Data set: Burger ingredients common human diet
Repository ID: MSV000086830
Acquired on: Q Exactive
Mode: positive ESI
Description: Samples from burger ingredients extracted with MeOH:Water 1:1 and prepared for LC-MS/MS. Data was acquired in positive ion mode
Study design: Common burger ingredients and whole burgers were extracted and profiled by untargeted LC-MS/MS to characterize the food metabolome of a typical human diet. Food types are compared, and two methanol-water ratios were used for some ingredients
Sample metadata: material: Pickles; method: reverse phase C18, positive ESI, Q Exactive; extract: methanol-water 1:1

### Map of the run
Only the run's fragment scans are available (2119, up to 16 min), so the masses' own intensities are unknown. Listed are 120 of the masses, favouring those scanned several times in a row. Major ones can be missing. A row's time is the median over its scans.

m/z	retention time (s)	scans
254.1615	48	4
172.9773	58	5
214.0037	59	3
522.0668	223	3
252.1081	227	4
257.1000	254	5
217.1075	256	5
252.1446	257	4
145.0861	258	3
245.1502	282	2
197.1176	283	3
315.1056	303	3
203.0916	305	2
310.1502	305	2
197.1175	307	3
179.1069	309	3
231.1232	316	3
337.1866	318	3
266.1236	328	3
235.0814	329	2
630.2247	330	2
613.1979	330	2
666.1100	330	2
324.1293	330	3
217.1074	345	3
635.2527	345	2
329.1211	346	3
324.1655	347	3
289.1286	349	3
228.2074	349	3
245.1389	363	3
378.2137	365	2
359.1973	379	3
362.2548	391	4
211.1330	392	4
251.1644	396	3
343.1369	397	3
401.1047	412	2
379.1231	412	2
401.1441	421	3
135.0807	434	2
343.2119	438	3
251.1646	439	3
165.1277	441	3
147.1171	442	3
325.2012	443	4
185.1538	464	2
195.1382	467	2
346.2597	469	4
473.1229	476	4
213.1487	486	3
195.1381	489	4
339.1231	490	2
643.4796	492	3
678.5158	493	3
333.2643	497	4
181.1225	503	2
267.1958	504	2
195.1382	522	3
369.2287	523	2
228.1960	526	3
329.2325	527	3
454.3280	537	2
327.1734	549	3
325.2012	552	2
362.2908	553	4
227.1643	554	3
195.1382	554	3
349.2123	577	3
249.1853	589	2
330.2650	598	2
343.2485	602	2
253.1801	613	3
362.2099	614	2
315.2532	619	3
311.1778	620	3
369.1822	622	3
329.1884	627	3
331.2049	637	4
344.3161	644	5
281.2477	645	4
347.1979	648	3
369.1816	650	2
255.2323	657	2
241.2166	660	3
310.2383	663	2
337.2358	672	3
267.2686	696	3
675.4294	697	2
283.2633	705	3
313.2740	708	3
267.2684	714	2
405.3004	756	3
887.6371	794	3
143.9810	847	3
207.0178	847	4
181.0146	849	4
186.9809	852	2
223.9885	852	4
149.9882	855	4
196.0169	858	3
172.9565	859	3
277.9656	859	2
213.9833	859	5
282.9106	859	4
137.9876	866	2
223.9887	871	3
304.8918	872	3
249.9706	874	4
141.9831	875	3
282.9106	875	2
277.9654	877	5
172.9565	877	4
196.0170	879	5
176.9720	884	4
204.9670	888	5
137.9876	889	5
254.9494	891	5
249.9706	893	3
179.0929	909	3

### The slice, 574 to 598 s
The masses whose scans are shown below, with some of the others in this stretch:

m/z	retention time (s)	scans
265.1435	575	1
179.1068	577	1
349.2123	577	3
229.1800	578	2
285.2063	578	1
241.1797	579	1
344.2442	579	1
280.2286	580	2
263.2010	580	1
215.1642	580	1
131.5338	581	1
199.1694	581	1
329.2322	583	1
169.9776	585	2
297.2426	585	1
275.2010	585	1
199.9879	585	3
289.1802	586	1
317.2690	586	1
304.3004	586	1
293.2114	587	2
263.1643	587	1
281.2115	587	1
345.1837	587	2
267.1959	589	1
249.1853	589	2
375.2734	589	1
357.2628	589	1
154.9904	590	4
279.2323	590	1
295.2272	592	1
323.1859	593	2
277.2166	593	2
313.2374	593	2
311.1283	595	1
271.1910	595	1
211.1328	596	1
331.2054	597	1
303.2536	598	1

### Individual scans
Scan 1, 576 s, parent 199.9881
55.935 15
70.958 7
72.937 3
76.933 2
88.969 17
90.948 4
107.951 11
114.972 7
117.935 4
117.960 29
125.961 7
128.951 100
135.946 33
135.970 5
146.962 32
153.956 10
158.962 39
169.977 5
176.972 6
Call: Likely inorganic or metal-containing ion.

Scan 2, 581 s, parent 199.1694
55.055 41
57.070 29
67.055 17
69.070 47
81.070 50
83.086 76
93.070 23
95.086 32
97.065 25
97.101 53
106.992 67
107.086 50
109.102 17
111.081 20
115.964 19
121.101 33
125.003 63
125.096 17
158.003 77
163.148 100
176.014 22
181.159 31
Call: Ion formula C12H23O2+; adduct and structure open.
Annotated peaks:
- 55.055: C4H7+ loss of C8H16O2
- 57.070: C4H9+ loss of C8H14O2
- 67.055: C5H7+ loss of C7H16O2
- 69.070: C5H9+ loss of C7H14O2
- 81.070: C6H9+ loss of C6H14O2
- 83.086: C6H11+ loss of C6H12O2
- 93.070: C7H9+
- 95.086: C7H11+ loss of C5H12O2
- 97.065: C6H9O+ loss of C6H14O
- 97.101: C7H13+ loss of C5H10O2
- 107.086: C8H11+
- 109.102: C8H13+ loss of C4H10O2
- 111.081: C7H11O+ loss of C5H12O
- 125.096: C8H13O+ loss of C4H10O
- 163.148: C12H19+ loss of 2 H2O
- 181.159: C12H21O+ loss of H2O

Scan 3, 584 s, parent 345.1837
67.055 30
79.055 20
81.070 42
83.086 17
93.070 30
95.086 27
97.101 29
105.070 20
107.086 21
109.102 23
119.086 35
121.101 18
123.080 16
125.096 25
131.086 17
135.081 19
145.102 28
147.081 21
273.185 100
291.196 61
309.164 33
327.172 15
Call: The ion is best explained as C18H30ClO4+.
Annotated peaks:
- 67.055: C5H7+
- 79.055: C6H7+
- 81.070: C6H9+
- 83.086: C6H11+
- 93.070: C7H9+
- 95.086: C7H11+
- 97.101: C7H13+
- 105.070: C8H9+
- 107.086: C8H11+
- 109.102: C8H13+
- 119.086: C9H11+
- 123.080: C8H11O+
- 125.096: C8H13O+
- 131.086: C10H11+
- 135.081: C9H11O+
- 145.102: C11H13+
- 147.081: C10H11O+
- 273.185: C18H25O2+
- 291.196: C18H27O3+
- 327.172: C18H28ClO3+ loss of H2O

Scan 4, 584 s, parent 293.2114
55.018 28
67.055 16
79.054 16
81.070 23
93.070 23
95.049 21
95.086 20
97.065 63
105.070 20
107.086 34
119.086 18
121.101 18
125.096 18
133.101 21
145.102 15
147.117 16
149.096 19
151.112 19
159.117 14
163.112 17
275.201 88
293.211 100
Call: Ion formula C18H29O3+; adduct and structure open.
Annotated peaks:
- 55.018: C3H3O+
- 67.055: C5H7+
- 79.054: C6H7+
- 81.070: C6H9+
- 93.070: C7H9+
- 95.049: C6H7O+ loss of C12H22O2
- 95.086: C7H11+ loss of C11H18O3
- 97.065: C6H9O+ loss of C12H20O2
- 105.070: C8H9+ loss of C10H20O3
- 107.086: C8H11+ loss of C10H18O3
- 119.086: C9H11+ loss of C9H18O3
- 125.096: C8H13O+ loss of C10H16O2
- 145.102: C11H13+ loss of C7H16O3
- 147.117: C11H15+ loss of C7H14O3
- 149.096: C10H13O+ loss of C8H16O2
- 151.112: C10H15O+ loss of C8H14O2
- 159.117: C12H15+ loss of C6H14O3
- 163.112: C11H15O+ loss of C7H14O2
- 275.201: C18H27O2+ loss of H2O
- 293.211: C18H29O3+ precursor

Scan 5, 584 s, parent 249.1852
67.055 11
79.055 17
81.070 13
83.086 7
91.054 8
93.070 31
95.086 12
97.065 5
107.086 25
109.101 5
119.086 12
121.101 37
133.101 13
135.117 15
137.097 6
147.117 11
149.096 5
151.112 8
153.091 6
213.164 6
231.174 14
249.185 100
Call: Ion formula C16H25O2+; adduct and structure open.
Annotated peaks:
- 67.055: C5H7+ loss of C11H18O2
- 79.055: C6H7+ loss of C10H18O2
- 81.070: C6H9+ loss of C10H16O2
- 83.086: C6H11+ loss of C10H14O2
- 91.054: C7H7+ loss of C9H18O2
- 93.070: C7H9+ loss of C9H16O2
- 95.086: C7H11+ loss of C9H14O2
- 97.065: C6H9O+ loss of C10H16O
- 107.086: C8H11+ loss of C8H14O2
- 109.101: C8H13+ loss of C8H12O2
- 119.086: C9H11+ loss of C7H14O2
- 137.097: C9H13O+ loss of C7H12O
- 147.117: C11H15+ loss of C5H10O2
- 149.096: C10H13O+ loss of C6H12O
- 151.112: C10H15O+ loss of C6H10O
- 153.091: C9H13O2+ loss of C7H12
- 213.164: C16H21+ loss of 2 H2O
- 231.174: C16H23O+ loss of H2O
- 249.185: C16H25O2+ precursor

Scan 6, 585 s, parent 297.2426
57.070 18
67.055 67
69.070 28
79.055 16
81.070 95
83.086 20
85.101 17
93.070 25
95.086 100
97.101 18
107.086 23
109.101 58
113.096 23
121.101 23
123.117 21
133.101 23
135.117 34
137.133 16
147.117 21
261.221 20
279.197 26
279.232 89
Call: Ion formula C18H33O3+; adduct and structure open.
Annotated peaks:
- 57.070: C4H9+
- 67.055: C5H7+
- 69.070: C5H9+
- 79.055: C6H7+
- 81.070: C6H9+
- 83.086: C6H11+
- 85.101: C6H13+
- 93.070: C7H9+
- 95.086: C7H11+
- 97.101: C7H13+
- 107.086: C8H11+ loss of C10H22O3
- 109.101: C8H13+ loss of C10H20O3
- 113.096: C7H13O+ loss of C11H20O2
- 123.117: C9H15+ loss of C9H18O3
- 137.133: C10H17+ loss of C8H16O3
- 147.117: C11H15+
- 261.221: C18H29O+ loss of 2 H2O
- 279.232: C18H31O2+ loss of H2O

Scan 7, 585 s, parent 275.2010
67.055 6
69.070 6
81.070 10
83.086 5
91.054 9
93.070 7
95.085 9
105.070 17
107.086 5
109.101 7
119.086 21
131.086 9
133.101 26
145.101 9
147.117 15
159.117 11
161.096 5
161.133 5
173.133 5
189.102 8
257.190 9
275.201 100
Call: Ion formula C18H27O2+; adduct and structure open. Likely class: Fatty Acyls. Possibly formed in the source.
Annotated peaks:
- 67.055: C5H7+
- 69.070: C5H9+
- 81.070: C6H9+ loss of C12H18O2
- 83.086: C6H11+ loss of C12H16O2
- 91.054: C7H7+ loss of C11H20O2
- 93.070: C7H9+ loss of C11H18O2
- 95.085: C7H11+ loss of C11H16O2
- 105.070: C8H9+ loss of C10H18O2
- 107.086: C8H11+ loss of C10H16O2
- 109.101: C8H13+ loss of C10H14O2
- 119.086: C9H11+ loss of C9H16O2
- 131.086: C10H11+ loss of C8H16O2
- 145.101: C11H13+ loss of C7H14O2
- 147.117: C11H15+ loss of C7H12O2
- 159.117: C12H15+ loss of C6H12O2
- 161.096: C11H13O+ loss of C7H14O
- 161.133: C12H17+ loss of C6H10O2
- 173.133: C13H17+ loss of C5H10O2
- 257.190: C18H25O+ loss of H2O
- 275.201: C18H27O2+ precursor

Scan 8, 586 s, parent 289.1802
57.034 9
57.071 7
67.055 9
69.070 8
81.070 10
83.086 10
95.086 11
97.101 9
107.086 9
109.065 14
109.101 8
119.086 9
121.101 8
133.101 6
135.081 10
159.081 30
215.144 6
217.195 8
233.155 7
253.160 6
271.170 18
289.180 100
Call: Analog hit: FA 18:2;O3 | [M+H-2H2O]+ | delta -4.0313 | -H4. (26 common, 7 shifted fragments) That gives C18H25O3+. The scaffold is a hypothesis.
Annotated peaks:
- 67.055: C5H7+
- 69.070: C5H9+
- 81.070: C6H9+
- 83.086: C6H11+
- 95.086: C7H11+ loss of C11H14O3
- 97.101: C7H13+ loss of C11H12O3
- 107.086: C8H11+ loss of C10H14O3
- 109.065: C7H9O+ loss of C11H16O2
- 109.101: C8H13+ loss of C10H12O3
- 119.086: C9H11+ loss of C9H14O3
- 135.081: C9H11O+ loss of C9H14O2
- 159.081: C11H11O+ loss of C7H14O2
- 253.160: C18H21O+ loss of 2 H2O
- 271.170: C18H23O2+ loss of H2O
- 289.180: C18H25O3+ precursor

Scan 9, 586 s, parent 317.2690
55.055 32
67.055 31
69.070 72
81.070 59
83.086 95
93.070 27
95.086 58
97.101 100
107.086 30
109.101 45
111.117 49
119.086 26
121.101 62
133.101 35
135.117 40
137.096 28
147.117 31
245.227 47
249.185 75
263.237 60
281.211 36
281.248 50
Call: C18H37O4+; most likely C18H36O4 as [M+H]+. No structure assigned. Likely class: Fatty Acyls.
Annotated peaks:
- 55.055: C4H7+
- 67.055: C5H7+
- 69.070: C5H9+
- 81.070: C6H9+
- 83.086: C6H11+
- 93.070: C7H9+
- 95.086: C7H11+
- 97.101: C7H13+
- 107.086: C8H11+
- 109.101: C8H13+
- 111.117: C8H15+
- 119.086: C9H11+
- 137.096: C9H13O+
- 147.117: C11H15+
- 245.227: C18H29+
- 263.237: C18H31O+ loss of 3 H2O
- 281.248: C18H33O2+ loss of 2 H2O

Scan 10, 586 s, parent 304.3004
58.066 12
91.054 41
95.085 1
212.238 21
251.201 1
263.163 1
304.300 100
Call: Ion formula C21H38N+; adduct and structure open. Likely class: Benzene and substituted derivatives.
Annotated peaks:
- 58.066: C3H8N+
- 91.054: C7H7+
- 212.238: C14H30N+ loss of C7H8
- 304.300: C21H38N+ precursor

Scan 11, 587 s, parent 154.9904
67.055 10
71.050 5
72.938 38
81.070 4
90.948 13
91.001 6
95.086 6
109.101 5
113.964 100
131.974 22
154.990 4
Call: Likely inorganic or metal-containing ion.

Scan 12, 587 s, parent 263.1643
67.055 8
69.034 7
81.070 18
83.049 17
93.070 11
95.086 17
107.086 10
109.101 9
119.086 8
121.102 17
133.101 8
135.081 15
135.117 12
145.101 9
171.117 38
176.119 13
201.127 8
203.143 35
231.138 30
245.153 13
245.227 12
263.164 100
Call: Ion formula C16H23O3+; adduct and structure open.
Chance of each structure for C16H24O4 [M+H-H2O]+:
- CC1CCCC=CC2CC(O)CC2C(O)C=CC(=O)O1: 10%
- not listed: 90%
Annotated peaks:
- 67.055: C5H7+ loss of C11H16O3
- 69.034: C4H5O+ loss of C12H18O2
- 81.070: C6H9+ loss of C10H14O3
- 83.049: C5H7O+ loss of C11H16O2
- 93.070: C7H9+ loss of C9H14O3
- 95.086: C7H11+ loss of C9H12O3
- 107.086: C8H11+ loss of C8H12O3
- 109.101: C8H13+ loss of C8H10O3
- 119.086: C9H11+ loss of C7H12O3
- 135.081: C9H11O+ loss of C7H12O2
- 145.101: C11H13+ loss of C5H10O3
- 171.117: C13H15+ loss of C3H8O3
- 176.119: C12H16O+•
- 201.127: C14H17O+ loss of C2H6O2
- 203.143: C14H19O+ loss of C2H4O2
- 231.138: C15H19O2+ loss of CH4O
- 245.153: C16H21O2+ loss of H2O
- 263.164: C16H23O3+ precursor

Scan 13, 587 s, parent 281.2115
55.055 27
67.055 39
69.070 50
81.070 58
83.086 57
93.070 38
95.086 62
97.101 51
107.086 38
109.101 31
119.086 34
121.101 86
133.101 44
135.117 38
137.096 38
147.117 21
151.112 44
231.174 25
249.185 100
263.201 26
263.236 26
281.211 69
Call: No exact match. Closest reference: FA 18:2;O ([M+H-H2O]+ 279.2319), shifted by +1.9793 (+O -CH2). 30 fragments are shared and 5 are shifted. That gives C17H29O3+. The link is tentative.
Annotated peaks:
- 55.055: C4H7+
- 67.055: C5H7+
- 69.070: C5H9+
- 81.070: C6H9+
- 83.086: C6H11+ loss of C11H18O3
- 93.070: C7H9+ loss of C10H20O3
- 95.086: C7H11+ loss of C10H18O3
- 97.101: C7H13+ loss of C10H16O3
- 107.086: C8H11+ loss of C9H18O3
- 109.101: C8H13+ loss of C9H16O3
- 119.086: C9H11+ loss of C8H18O3
- 137.096: C9H13O+ loss of C8H16O2
- 147.117: C11H15+ loss of C6H14O3
- 151.112: C10H15O+ loss of C7H14O2
- 263.201: C17H27O2+ loss of H2O
- 281.211: C17H29O3+ precursor

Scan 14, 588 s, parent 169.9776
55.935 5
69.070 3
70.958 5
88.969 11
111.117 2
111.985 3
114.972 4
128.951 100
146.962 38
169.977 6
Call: Likely inorganic or metal-containing ion.

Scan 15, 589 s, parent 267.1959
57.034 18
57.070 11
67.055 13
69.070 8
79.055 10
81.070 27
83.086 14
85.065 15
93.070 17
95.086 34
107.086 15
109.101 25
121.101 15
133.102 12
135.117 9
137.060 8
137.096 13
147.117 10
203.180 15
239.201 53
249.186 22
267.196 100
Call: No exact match. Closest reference: FA 18:3;O ([M+H]+ 295.2268), shifted by -28.0313 (-C2H4). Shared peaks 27, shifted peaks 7. Likely C16H26O3, observed as [M+H]+. The scaffold is a hypothesis.
Annotated peaks:
- 57.034: C3H5O+
- 57.070: C4H9+
- 67.055: C5H7+
- 69.070: C5H9+ loss of C11H18O3
- 79.055: C6H7+ loss of C10H20O3
- 81.070: C6H9+ loss of C10H18O3
- 83.086: C6H11+ loss of C10H16O3
- 85.065: C5H9O+ loss of C11H18O2
- 93.070: C7H9+ loss of C9H18O3
- 95.086: C7H11+ loss of C9H16O3
- 107.086: C8H11+ loss of C8H16O3
- 109.101: C8H13+ loss of C8H14O3
- 137.096: C9H13O+ loss of C7H14O2
- 147.117: C11H15+ loss of C5H12O3
- 249.186: C16H25O2+ loss of H2O
- 267.196: C16H27O3+ precursor

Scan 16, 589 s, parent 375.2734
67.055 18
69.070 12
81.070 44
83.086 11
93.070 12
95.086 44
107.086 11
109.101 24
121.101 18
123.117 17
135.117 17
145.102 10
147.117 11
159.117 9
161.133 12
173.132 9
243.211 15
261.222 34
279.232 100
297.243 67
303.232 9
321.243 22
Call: C20H39O6+; most likely C20H38O6 as [M+H]+. No structure assigned. Likely class: Fatty Acyls.
Annotated peaks:
- 67.055: C5H7+
- 69.070: C5H9+
- 81.070: C6H9+
- 83.086: C6H11+
- 93.070: C7H9+
- 95.086: C7H11+
- 107.086: C8H11+
- 109.101: C8H13+
- 123.117: C9H15+
- 145.102: C11H13+
- 147.117: C11H15+
- 159.117: C12H15+
- 161.133: C12H17+
- 173.132: C13H17+
- 243.211: C18H27+
- 261.222: C18H29O+
- 279.232: C18H31O2+
- 297.243: C18H33O3+ loss of C2H6O3
- 303.232: C20H31O2+
- 321.243: C20H33O3+ loss of 3 H2O

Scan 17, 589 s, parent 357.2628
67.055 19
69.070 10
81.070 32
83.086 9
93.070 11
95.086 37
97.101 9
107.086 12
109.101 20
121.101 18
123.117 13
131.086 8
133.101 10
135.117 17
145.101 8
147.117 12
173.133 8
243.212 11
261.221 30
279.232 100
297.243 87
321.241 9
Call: Appears at about the same time as scan 16, and together they fit one molecule, C20H38O6, as [M+H]+ there and [M+H-H2O]+ here. That would make the ion C20H37O5+.
Annotated peaks:
- 67.055: C5H7+
- 69.070: C5H9+
- 81.070: C6H9+
- 83.086: C6H11+
- 93.070: C7H9+
- 95.086: C7H11+
- 97.101: C7H13+
- 107.086: C8H11+
- 109.101: C8H13+
- 123.117: C9H15+
- 131.086: C10H11+
- 145.101: C11H13+
- 147.117: C11H15+
- 173.133: C13H17+
- 243.212: C18H27+
- 261.221: C18H29O+
- 279.232: C18H31O2+ loss of C2H6O3
- 297.243: C18H33O3+ loss of C2H4O2

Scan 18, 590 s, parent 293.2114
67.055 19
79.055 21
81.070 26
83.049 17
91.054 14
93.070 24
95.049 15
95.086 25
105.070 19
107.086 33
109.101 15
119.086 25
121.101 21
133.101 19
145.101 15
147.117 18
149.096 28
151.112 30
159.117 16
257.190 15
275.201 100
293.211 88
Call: Ion formula C18H29O3+; adduct and structure open. Likely class: Fatty Acyls.
Annotated peaks:
- 67.055: C5H7+
- 79.055: C6H7+
- 81.070: C6H9+
- 83.049: C5H7O+
- 91.054: C7H7+
- 93.070: C7H9+
- 95.049: C6H7O+ loss of C12H22O2
- 95.086: C7H11+ loss of C11H18O3
- 105.070: C8H9+ loss of C10H20O3
- 107.086: C8H11+ loss of C10H18O3
- 109.101: C8H13+ loss of C10H16O3
- 119.086: C9H11+ loss of C9H18O3
- 145.101: C11H13+ loss of C7H16O3
- 147.117: C11H15+ loss of C7H14O3
- 149.096: C10H13O+ loss of C8H16O2
- 151.112: C10H15O+ loss of C8H14O2
- 159.117: C12H15+ loss of C6H14O3
- 257.190: C18H25O+ loss of 2 H2O
- 275.201: C18H27O2+ loss of H2O
- 293.211: C18H29O3+ precursor

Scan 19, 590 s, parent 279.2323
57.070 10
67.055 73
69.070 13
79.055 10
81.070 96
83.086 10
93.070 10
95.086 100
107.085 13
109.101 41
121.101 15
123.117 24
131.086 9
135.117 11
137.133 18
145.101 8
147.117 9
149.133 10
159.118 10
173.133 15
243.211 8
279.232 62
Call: Ion formula C18H31O2+; adduct and structure open. Likely class: Fatty Acyls.
Annotated peaks:
- 57.070: C4H9+
- 67.055: C5H7+
- 69.070: C5H9+
- 79.055: C6H7+
- 81.070: C6H9+ loss of C12H22O2
- 83.086: C6H11+ loss of C12H20O2
- 93.070: C7H9+ loss of C11H22O2
- 95.086: C7H11+ loss of C11H20O2
- 107.085: C8H11+ loss of C10H20O2
- 109.101: C8H13+ loss of C10H18O2
- 123.117: C9H15+ loss of C9H16O2
- 131.086: C10H11+
- 137.133: C10H17+ loss of C8H14O2
- 145.101: C11H13+
- 147.117: C11H15+ loss of C7H16O2
- 149.133: C11H17+ loss of C7H14O2
- 243.211: C18H27+ loss of 2 H2O
- 279.232: C18H31O2+ precursor

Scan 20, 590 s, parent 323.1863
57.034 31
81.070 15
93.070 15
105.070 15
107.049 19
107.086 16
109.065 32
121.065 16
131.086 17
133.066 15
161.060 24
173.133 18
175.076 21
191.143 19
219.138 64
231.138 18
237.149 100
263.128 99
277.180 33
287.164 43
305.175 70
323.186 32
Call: Ion formula C18H27O5+; adduct and structure open.
Annotated peaks:
- 57.034: C3H5O+
- 81.070: C6H9+
- 93.070: C7H9+
- 105.070: C8H9+
- 107.049: C7H7O+
- 107.086: C8H11+
- 109.065: C7H9O+
- 121.065: C8H9O+
- 131.086: C10H11+ loss of C8H16O5
- 133.066: C9H9O+ loss of C9H18O4
- 161.060: C10H9O2+ loss of C8H18O3
- 173.133: C13H17+ loss of C5H10O5
- 175.076: C11H11O2+ loss of C7H16O3
- 191.143: C13H19O+ loss of C5H8O4
- 219.138: C14H19O2+ loss of C4H8O3
- 231.138: C15H19O2+ loss of C3H8O3
- 237.149: C14H21O3+ loss of C4H6O2
- 263.128: C15H19O4+ loss of C3H8O
- 277.180: C17H25O3+ loss of CH2O2
- 287.164: C18H23O3+ loss of 2 H2O
- 305.175: C18H25O4+ loss of H2O
- 323.186: C18H27O5+ precursor

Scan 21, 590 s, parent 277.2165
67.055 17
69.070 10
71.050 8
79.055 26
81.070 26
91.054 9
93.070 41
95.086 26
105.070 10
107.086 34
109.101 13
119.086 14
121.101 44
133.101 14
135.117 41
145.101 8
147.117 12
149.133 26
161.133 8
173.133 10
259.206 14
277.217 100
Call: Ion formula C18H29O2+; adduct and structure open.
Annotated peaks:
- 67.055: C5H7+
- 69.070: C5H9+
- 71.050: C4H7O+
- 79.055: C6H7+ loss of C12H22O2
- 81.070: C6H9+ loss of C12H20O2
- 91.054: C7H7+ loss of C11H22O2
- 93.070: C7H9+ loss of C11H20O2
- 95.086: C7H11+ loss of C11H18O2
- 105.070: C8H9+ loss of C10H20O2
- 107.086: C8H11+ loss of C10H18O2
- 109.101: C8H13+ loss of C10H16O2
- 119.086: C9H11+ loss of C9H18O2
- 145.101: C11H13+ loss of C7H16O2
- 147.117: C11H15+ loss of C7H14O2
- 149.133: C11H17+ loss of C7H12O2
- 161.133: C12H17+ loss of C6H12O2
- 173.133: C13H17+ loss of C5H12O2
- 259.206: C18H27O+ loss of H2O
- 277.217: C18H29O2+ precursor

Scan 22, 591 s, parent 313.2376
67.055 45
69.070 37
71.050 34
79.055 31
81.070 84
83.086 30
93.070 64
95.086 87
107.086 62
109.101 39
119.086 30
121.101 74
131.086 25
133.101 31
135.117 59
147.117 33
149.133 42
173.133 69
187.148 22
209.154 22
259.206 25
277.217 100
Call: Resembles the [M+H-H2O]+ spectrum of FA 18:2;O3 (m/z 311.2217); the precursor differs by +H2. (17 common, 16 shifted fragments) Ion formula C18H33O4+. Reads as two more hydrogens (a reduced form). The link is tentative.
Annotated peaks:
- 67.055: C5H7+
- 69.070: C5H9+
- 79.055: C6H7+
- 81.070: C6H9+
- 83.086: C6H11+
- 93.070: C7H9+
- 95.086: C7H11+
- 107.086: C8H11+
- 109.101: C8H13+
- 119.086: C9H11+
- 131.086: C10H11+
- 147.117: C11H15+
- 149.133: C11H17+ loss of C7H16O4
- 259.206: C18H27O+ loss of 3 H2O
- 277.217: C18H29O2+ loss of 2 H2O

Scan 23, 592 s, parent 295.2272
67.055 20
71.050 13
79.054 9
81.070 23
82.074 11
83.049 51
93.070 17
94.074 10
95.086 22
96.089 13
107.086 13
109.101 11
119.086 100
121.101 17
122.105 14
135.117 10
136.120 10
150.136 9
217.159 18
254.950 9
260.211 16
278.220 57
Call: Ion formula C18H31O3+; adduct and structure open.
Chance of each structure for C18H30O3 [M+H]+:
- CCCC1OC1CCC(=CCCC(C)=CC(=O)OC)CC: 16%
- juvenile hormone I, CCC(=CCCC(C)=CC(=O)OC)CCC1OC1(C)CC: 11%
- CCC(=CCCC(C)=CC(=O)OC)CCCC1OC1(C)C: 5%
- not listed: 68%
Annotated peaks:
- 67.055: C5H7+
- 71.050: C4H7O+
- 79.054: C6H7+
- 81.070: C6H9+
- 83.049: C5H7O+
- 93.070: C7H9+
- 95.086: C7H11+
- 107.086: C8H11+ loss of C10H20O3
- 109.101: C8H13+ loss of C10H18O3
- 119.086: C9H11+ loss of C9H20O3
- 217.159: C15H21O+

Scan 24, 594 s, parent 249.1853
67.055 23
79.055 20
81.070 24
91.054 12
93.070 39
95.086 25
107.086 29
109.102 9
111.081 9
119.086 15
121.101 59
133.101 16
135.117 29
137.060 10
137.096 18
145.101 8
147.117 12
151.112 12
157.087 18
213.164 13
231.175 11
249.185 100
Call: Comes out with scan 15, and together they fit one molecule, C16H26O3, as [M+H]+ there and [M+H-H2O]+ here. The ion is then C16H25O2+.
Annotated peaks:
- 67.055: C5H7+ loss of C11H18O2
- 79.055: C6H7+ loss of C10H18O2
- 81.070: C6H9+ loss of C10H16O2
- 91.054: C7H7+ loss of C9H18O2
- 93.070: C7H9+ loss of C9H16O2
- 95.086: C7H11+ loss of C9H14O2
- 107.086: C8H11+ loss of C8H14O2
- 109.102: C8H13+ loss of C8H12O2
- 111.081: C7H11O+ loss of C9H14O
- 119.086: C9H11+ loss of C7H14O2
- 137.060: C8H9O2+ loss of C8H16
- 137.096: C9H13O+ loss of C7H12O
- 145.101: C11H13+ loss of C5H12O2
- 147.117: C11H15+ loss of C5H10O2
- 151.112: C10H15O+ loss of C6H10O
- 213.164: C16H21+ loss of 2 H2O
- 231.175: C16H23O+ loss of H2O
- 249.185: C16H25O2+ precursor

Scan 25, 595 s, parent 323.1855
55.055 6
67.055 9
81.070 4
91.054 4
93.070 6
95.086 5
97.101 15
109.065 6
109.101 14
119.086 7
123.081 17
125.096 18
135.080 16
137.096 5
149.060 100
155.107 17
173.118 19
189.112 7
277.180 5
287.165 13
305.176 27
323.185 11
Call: Ion formula C18H27O5+; adduct and structure open.
Annotated peaks:
- 55.055: C4H7+
- 67.055: C5H7+
- 81.070: C6H9+
- 93.070: C7H9+
- 95.086: C7H11+
- 97.101: C7H13+
- 109.065: C7H9O+
- 109.101: C8H13+
- 119.086: C9H11+
- 123.081: C8H11O+
- 125.096: C8H13O+ loss of C10H14O4
- 135.080: C9H11O+ loss of C9H16O4
- 137.096: C9H13O+ loss of C9H14O4
- 149.060: C9H9O2+ loss of C9H18O3
- 155.107: C9H15O2+ loss of C9H12O3
- 173.118: C9H17O3+ loss of C9H10O2
- 189.112: C9H17O4+ loss of C9H10O
- 277.180: C17H25O3+ loss of CH2O2
- 287.165: C18H23O3+ loss of 2 H2O
- 305.176: C18H25O4+ loss of H2O
- 323.185: C18H27O5+ precursor

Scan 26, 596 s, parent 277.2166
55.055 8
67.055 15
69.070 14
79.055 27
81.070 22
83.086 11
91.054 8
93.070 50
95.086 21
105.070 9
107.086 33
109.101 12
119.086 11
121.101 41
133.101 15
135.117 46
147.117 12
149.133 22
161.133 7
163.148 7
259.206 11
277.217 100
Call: Ion formula C18H29O2+; adduct and structure open.
Annotated peaks:
- 55.055: C4H7+
- 67.055: C5H7+
- 69.070: C5H9+
- 79.055: C6H7+ loss of C12H22O2
- 81.070: C6H9+ loss of C12H20O2
- 83.086: C6H11+ loss of C12H18O2
- 91.054: C7H7+ loss of C11H22O2
- 93.070: C7H9+ loss of C11H20O2
- 95.086: C7H11+ loss of C11H18O2
- 105.070: C8H9+ loss of C10H20O2
- 107.086: C8H11+ loss of C10H18O2
- 109.101: C8H13+ loss of C10H16O2
- 119.086: C9H11+ loss of C9H18O2
- 147.117: C11H15+ loss of C7H14O2
- 149.133: C11H17+ loss of C7H12O2
- 161.133: C12H17+ loss of C6H12O2
- 163.148: C12H19+ loss of C6H10O2
- 259.206: C18H27O+ loss of H2O
- 277.217: C18H29O2+ precursor

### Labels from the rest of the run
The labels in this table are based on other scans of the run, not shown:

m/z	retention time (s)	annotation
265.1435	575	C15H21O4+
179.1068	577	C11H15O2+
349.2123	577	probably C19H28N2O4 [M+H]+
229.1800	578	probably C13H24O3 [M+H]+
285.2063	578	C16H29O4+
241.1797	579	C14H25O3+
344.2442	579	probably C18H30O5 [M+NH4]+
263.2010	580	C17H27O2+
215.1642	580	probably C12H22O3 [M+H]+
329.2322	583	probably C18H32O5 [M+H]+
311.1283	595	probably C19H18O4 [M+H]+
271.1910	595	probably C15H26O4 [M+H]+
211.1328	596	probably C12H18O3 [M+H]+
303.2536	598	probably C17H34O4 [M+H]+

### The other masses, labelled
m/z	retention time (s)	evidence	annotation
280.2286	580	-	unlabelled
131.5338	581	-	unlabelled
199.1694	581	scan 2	C12H23O2+
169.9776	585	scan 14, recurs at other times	probably an inorganic or metal-containing ion (perhaps background, or a peak's tail)
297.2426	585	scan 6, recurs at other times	C18H33O3+ (perhaps background, or a peak's tail)
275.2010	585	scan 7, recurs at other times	C18H27O2+ (perhaps background, or a peak's tail)
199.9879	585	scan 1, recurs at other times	probably an inorganic or metal-containing ion (perhaps background, or a peak's tail)
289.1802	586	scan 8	C18H25O3+
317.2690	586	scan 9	probably C18H36O4 [M+H]+
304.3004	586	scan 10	C21H38N+
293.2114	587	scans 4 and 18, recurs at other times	C18H29O3+ (perhaps background, or a peak's tail)
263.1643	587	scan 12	C16H23O3+
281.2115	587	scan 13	C17H29O3+
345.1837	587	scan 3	C18H30ClO4+
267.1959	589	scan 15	probably C16H26O3 [M+H]+
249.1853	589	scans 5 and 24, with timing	probably [M+H-H2O]+ of the molecule that gives 267.1959 (C16H26O3)
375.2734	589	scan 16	probably C20H38O6 [M+H]+
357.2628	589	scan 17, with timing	probably [M+H-H2O]+ of the molecule that gives 375.2734 (C20H38O6)
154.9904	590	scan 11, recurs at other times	probably an inorganic or metal-containing ion (perhaps background, or a peak's tail)
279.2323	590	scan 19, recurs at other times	C18H31O2+ (perhaps background, or a peak's tail)
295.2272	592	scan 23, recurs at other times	C18H31O3+ (perhaps background, or a peak's tail)
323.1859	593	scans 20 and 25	C18H27O5+
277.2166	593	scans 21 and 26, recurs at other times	C18H29O2+ (perhaps background, or a peak's tail)
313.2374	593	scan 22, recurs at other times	C18H33O4+ (perhaps background, or a peak's tail)
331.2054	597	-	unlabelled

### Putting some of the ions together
- At 589 s, 2 masses probably come from one molecule, C16H26O3: 267.1959 [M+H]+ and 249.1853 [M+H-H2O]+.
- At 589 s, 2 masses probably come from one molecule, C20H38O6: 375.2734 [M+H]+ and 357.2628 [M+H-H2O]+.